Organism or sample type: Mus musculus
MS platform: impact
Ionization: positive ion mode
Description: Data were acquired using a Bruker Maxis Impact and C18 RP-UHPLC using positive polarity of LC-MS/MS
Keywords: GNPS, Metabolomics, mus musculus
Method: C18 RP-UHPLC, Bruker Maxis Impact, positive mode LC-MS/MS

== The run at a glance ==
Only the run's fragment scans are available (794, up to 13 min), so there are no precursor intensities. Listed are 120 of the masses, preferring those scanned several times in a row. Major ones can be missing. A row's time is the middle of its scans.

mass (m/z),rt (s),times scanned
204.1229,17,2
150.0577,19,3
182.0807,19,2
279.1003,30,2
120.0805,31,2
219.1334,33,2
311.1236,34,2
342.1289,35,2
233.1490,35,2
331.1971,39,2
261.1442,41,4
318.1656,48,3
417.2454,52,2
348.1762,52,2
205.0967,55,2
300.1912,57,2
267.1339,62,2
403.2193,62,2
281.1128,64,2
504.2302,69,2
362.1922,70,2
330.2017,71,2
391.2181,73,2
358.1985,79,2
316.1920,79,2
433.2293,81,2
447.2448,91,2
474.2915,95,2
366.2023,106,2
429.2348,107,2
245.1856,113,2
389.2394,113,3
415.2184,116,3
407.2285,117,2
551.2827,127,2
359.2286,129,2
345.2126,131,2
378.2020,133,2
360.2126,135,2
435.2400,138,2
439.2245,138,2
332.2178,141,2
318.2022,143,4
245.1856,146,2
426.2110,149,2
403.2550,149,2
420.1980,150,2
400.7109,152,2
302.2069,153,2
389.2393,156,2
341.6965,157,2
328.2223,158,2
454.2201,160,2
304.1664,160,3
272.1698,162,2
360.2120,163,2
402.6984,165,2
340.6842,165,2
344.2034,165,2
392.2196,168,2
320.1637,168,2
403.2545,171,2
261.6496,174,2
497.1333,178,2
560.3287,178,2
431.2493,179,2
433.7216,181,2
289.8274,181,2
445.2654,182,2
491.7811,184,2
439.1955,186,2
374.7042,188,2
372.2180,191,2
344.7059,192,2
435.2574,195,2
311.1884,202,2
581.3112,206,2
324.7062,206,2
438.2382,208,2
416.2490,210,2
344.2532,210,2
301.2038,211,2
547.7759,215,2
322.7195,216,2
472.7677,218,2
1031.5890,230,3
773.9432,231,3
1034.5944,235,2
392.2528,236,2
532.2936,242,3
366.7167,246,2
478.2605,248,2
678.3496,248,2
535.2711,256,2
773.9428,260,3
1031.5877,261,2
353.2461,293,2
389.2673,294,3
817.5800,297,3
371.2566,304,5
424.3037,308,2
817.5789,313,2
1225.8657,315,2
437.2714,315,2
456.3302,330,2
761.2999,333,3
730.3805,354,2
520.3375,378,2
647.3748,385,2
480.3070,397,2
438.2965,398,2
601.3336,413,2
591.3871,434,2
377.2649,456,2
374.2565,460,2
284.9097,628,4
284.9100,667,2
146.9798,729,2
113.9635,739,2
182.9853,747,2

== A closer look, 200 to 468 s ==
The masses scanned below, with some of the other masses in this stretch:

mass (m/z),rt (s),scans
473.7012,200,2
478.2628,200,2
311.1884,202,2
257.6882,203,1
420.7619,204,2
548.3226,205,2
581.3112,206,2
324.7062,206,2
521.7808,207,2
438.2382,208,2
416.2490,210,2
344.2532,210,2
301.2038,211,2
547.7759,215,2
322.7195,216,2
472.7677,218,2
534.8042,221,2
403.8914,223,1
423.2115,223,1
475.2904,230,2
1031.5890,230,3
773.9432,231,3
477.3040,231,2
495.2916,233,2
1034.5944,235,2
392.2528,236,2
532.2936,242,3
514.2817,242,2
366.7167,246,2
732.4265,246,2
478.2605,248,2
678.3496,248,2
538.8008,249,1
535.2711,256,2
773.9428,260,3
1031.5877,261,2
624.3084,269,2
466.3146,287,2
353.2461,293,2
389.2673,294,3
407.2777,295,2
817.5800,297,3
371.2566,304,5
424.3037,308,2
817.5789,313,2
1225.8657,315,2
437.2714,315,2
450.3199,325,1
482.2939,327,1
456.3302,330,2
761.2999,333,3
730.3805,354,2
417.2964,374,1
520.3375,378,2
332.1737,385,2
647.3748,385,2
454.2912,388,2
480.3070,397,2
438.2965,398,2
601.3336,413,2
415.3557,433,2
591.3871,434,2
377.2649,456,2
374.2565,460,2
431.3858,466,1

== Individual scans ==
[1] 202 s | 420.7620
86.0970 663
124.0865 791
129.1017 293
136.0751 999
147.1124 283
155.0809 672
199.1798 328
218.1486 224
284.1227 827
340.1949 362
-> Low-mass fragments fit 155.0809 C7H11N2O2+, 136.0751 C8H10NO+, 124.0865 C6H10N3+. Commonly read as 136.0751 (tyrosine immonium), though other structures fit.

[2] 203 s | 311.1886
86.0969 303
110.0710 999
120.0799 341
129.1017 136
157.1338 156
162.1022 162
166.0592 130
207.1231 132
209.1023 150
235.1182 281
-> No annotation.

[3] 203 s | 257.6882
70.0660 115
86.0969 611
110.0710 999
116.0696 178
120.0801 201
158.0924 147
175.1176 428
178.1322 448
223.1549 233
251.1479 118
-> No confident match or formula.

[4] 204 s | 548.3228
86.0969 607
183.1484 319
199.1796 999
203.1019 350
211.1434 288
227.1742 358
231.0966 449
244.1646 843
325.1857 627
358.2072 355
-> Best ion formula, uncertain: C27H50NO8S+. The call may need more than this one scan. Much of the strong signal is not assigned to this ion.

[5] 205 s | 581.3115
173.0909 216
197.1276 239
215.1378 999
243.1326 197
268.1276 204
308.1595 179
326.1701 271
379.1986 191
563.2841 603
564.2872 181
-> Low-mass fragments fit 173.0909 C7H13N2O3+.

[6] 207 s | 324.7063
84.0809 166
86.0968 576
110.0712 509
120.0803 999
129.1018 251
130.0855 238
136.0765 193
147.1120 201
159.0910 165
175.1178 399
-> Low-mass fragments fit 84.0809 C5H10N+. Commonly read as 84.0809 (lysine or pipecolate immonium), though other structures fit.

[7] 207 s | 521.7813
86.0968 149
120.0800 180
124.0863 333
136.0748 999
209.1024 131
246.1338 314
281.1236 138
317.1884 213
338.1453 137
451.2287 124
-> Low-mass fragments fit 136.0748 C8H10NO+, 124.0863 C6H10N3+. Commonly read as 136.0748 (tyrosine immonium), though other structures fit.

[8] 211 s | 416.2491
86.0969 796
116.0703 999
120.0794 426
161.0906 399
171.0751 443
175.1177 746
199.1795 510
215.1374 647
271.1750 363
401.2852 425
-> Low-mass fragments fit 171.0751 C7H11N2O3+, 161.0906 C6H13N2O3+, 116.0703 C5H10NO2+.

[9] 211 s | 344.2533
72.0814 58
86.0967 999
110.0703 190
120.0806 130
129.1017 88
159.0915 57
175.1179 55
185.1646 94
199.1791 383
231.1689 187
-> [M+H]+ of C17H33N3O4; a weak lead is Leu-Ile-Val, CCC(C)C(NC(=O)C(N)CC(C)C)C(=O)NC(C(=O)O)C(C)C or something close to it.
Fragment ions: 86.0967: C5H12N+ | 110.0703: C5H8N3+ | 159.0915: C10H11N2+ | 185.1646: C10H21N2O+ | 199.1791: C11H23N2O+ | 231.1689: C11H23N2O3+

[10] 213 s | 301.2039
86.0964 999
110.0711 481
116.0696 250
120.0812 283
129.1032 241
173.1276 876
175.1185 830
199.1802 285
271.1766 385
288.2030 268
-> Low-mass fragments fit 86.0964 C5H12N+. Commonly read as 86.0964 (leucine or isoleucine immonium), though other structures fit.

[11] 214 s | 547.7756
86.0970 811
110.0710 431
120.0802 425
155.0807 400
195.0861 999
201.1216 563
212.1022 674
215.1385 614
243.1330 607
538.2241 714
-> Low-mass fragments fit 155.0807 C7H11N2O2+.

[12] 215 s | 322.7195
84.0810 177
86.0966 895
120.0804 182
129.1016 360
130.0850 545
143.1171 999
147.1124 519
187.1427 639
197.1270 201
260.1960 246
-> Low-mass fragments fit 86.0966 C5H12N+, 84.0810 C5H10N+. Commonly read as 86.0966 (leucine or isoleucine immonium), 84.0810 (lysine or pipecolate immonium), though other structures fit.

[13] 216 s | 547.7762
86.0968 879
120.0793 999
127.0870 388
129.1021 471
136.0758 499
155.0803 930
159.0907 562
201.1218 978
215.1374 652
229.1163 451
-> Low-mass fragments fit 159.0907 C10H11N2+. Commonly read as 159.0907 (tryptophan immonium), though other structures fit.

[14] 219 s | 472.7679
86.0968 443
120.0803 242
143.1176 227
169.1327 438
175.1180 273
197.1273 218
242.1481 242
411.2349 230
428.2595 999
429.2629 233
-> Low-mass fragments fit 169.1327 C9H17N2O+, 143.1176 C7H15N2O+.

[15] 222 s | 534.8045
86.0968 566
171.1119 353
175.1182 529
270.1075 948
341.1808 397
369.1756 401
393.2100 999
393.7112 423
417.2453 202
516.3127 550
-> Low-mass fragments fit 171.1119 C8H15N2O2+.

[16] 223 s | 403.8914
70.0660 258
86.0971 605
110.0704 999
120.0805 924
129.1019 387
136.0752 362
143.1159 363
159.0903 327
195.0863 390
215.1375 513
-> Low-mass fragments fit 159.0903 C10H11N2+, 136.0752 C8H10NO+, 110.0704 C5H8N3+. Commonly read as 159.0903 (tryptophan immonium), 136.0752 (tyrosine immonium), 110.0704 (histidine immonium), though other structures fit.

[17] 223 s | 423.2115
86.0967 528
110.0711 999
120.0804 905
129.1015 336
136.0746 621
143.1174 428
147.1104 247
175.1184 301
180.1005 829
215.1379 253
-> Low-mass fragments fit 143.1174 C7H15N2O+.

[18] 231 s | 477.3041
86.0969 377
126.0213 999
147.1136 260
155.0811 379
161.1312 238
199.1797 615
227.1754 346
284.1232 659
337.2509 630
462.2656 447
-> Best ion formula, uncertain: C25H41N4O5+. This scan alone may not settle the call.
Fragment ions: 86.0969: C5H12N+ | 155.0811: C7H11N2O2+ | 161.1312: C12H17+ | 199.1797: C11H23N2O+ | 284.1232: C12H18N3O5+

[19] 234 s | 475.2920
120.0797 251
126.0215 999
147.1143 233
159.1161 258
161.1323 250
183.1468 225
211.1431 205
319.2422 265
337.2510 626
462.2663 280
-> C25H39N4O5+; most likely C25H38N4O5 as [M+H]+. No structure assigned. This scan alone may not settle the call.
Fragment ions: 159.1161: C12H15+ | 161.1323: C12H17+ | 211.1431: C11H19N2O2+

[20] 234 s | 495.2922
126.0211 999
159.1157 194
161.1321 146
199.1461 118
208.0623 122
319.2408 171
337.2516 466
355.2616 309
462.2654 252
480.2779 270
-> C23H44KN4O5+; most likely C23H44N4O5 as [M+K]+. No structure assigned. This ion alone may not settle the call.
Fragment ions: 159.1157: C12H15+ | 161.1321: C12H17+ | 199.1461: C15H19+ | 355.2616: C22H38KN+•

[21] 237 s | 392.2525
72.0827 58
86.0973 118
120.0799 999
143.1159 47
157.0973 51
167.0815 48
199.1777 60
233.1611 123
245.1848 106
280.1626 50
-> [M+H]+ of C21H33N3O4; a weak lead is Phe-Leu-Ile, CCC(C)C(NC(=O)C(CC(C)C)NC(=O)C(N)Cc1ccccc1)C(=O)O or something close to it. Likely class: Polypeptides.
Fragment ions: 167.0815: C8H11N2O2+ | 245.1848: C12H25N2O3+

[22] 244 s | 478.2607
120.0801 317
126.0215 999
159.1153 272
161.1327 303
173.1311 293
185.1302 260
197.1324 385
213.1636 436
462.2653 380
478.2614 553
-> C26H40NO5S+; most likely C26H43NO7S as [M+H-2H2O]+. No structure assigned.

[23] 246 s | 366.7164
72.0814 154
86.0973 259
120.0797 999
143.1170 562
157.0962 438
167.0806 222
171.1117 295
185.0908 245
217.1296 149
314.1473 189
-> Low-mass fragments fit 157.0962 C7H13N2O2+, 143.1170 C7H15N2O+.

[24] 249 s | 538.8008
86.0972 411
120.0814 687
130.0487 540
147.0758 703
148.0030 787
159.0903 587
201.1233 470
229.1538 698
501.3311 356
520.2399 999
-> Low-mass fragments fit 159.0903 C10H11N2+, 147.0758 C5H11N2O3+, 130.0487 C5H8NO3+. Commonly read as 159.0903 (tryptophan immonium), though other structures fit.

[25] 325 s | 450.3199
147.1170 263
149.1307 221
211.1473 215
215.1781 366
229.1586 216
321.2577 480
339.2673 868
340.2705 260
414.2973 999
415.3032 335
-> [M+H]+ of C26H43NO5, probably Glycoursodeoxycholic acid, CC(CCC(=O)NCC(=O)O)C1CCC2C3C(O)CC4CC(O)CCC4(C)C3CCC12C.
Fragment ions: 149.1307: C11H17+ | 211.1473: C16H19+ | 215.1781: C16H23+ | 339.2673: C24H35O+ | 414.2973: C26H40NO3+ (loss of 2 H2O)
Possible structures for C26H43NO5 [M+H]+ (probability): Glycoursodeoxycholic acid, CC(CCC(=O)NCC(=O)O)C1CCC2C3C(O)CC4CC(O)CCC4(C)C3CCC12C 0.81 | glycodeoxycholic acid, CC(CCC(=O)NCC(=O)O)C1CCC2C3CCC4CC(O)CCC4(C)C3CC(O)C12C 0.03 | something else 0.16

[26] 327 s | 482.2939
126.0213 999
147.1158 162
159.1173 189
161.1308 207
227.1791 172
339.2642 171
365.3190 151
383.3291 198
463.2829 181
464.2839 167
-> Mass differences fit H2O to 464.2839.

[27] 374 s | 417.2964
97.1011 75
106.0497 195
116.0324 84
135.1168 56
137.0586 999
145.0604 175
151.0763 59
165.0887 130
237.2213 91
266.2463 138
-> Low-mass fragments fit 145.0604 C5H9N2O3+, 106.0497 C3H8NO3+, 97.1011 C7H13+.

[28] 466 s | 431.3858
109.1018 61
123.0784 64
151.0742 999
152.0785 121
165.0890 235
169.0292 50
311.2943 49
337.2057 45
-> Best ion formula, uncertain: C29H51O2+.
Fragment ions: 151.0742: C9H11O2+

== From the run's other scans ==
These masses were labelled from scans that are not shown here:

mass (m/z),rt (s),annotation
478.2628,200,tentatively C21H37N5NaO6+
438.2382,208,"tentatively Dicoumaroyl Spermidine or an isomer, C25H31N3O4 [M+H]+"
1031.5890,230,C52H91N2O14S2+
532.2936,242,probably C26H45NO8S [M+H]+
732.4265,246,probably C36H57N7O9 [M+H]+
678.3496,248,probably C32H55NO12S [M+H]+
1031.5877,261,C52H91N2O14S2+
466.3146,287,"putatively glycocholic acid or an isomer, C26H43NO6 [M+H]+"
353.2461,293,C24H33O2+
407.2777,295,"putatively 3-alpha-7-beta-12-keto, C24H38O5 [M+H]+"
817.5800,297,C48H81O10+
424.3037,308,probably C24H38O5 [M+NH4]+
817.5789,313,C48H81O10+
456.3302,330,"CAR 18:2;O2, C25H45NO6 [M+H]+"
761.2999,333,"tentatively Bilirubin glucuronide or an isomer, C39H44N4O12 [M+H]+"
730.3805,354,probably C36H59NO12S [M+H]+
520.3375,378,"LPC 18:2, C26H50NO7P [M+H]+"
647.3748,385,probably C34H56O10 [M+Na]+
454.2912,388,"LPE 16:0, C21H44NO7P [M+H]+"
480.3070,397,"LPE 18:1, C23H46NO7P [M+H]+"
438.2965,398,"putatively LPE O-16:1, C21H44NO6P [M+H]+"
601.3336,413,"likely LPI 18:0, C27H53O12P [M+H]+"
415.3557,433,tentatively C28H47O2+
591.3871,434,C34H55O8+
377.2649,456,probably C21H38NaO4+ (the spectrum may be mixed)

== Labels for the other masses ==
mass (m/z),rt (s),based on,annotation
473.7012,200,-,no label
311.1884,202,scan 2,no label
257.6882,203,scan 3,no label
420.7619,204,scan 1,no label
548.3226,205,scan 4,tentatively C27H50NO8S+ (the spectrum may be mixed)
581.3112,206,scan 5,no label
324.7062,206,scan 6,no label
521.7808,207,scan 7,no label
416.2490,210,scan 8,no label
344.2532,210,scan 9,"tentatively Leu-Ile-Val or an isomer, C17H33N3O4 [M+H]+"
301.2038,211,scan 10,no label
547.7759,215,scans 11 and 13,no label
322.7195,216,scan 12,no label
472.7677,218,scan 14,no label
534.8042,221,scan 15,no label
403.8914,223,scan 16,no label
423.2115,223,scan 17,no label
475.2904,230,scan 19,probably C25H38N4O5 [M+H]+
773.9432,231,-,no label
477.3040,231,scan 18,tentatively C25H41N4O5+
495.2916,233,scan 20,probably C23H44N4O5 [M+K]+
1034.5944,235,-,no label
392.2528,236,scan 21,"tentatively Phe-Leu-Ile or an isomer, C21H33N3O4 [M+H]+"
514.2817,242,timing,probably [M+H-H2O]+ of the molecule that gives 532.2936 (C26H45NO8S)
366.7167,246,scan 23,no label
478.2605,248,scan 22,probably C26H43NO7S [M+H-2H2O]+
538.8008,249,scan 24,no label
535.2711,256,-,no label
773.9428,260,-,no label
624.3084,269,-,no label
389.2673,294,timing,probably [M+H-H2O]+ of the molecule that gives 407.2777 (putatively 3-alpha-7-beta-12-keto)
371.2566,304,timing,probably [M+H-2H2O]+ of the molecule that gives 424.3037 (C24H38O5)
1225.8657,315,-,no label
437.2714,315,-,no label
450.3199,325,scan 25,"likely Glycoursodeoxycholic acid, C26H43NO5 [M+H]+"
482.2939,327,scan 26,no label
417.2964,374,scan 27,no label
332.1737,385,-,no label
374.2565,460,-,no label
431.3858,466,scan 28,tentatively C29H51O2+

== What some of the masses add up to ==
- At 242 s, 2 masses probably come from one molecule, C26H45NO8S: 532.2936 [M+H]+ and 514.2817 [M+H-H2O]+.
- At 295 s, 2 masses probably come from one molecule, putatively 3-alpha-7-beta-12-keto (C24H38O5): 407.2777 [M+H]+ and 389.2673 [M+H-H2O]+.
- At 308 s, 2 masses probably come from one molecule, C24H38O5: 424.3037 [M+NH4]+ and 371.2566 [M+H-2H2O]+.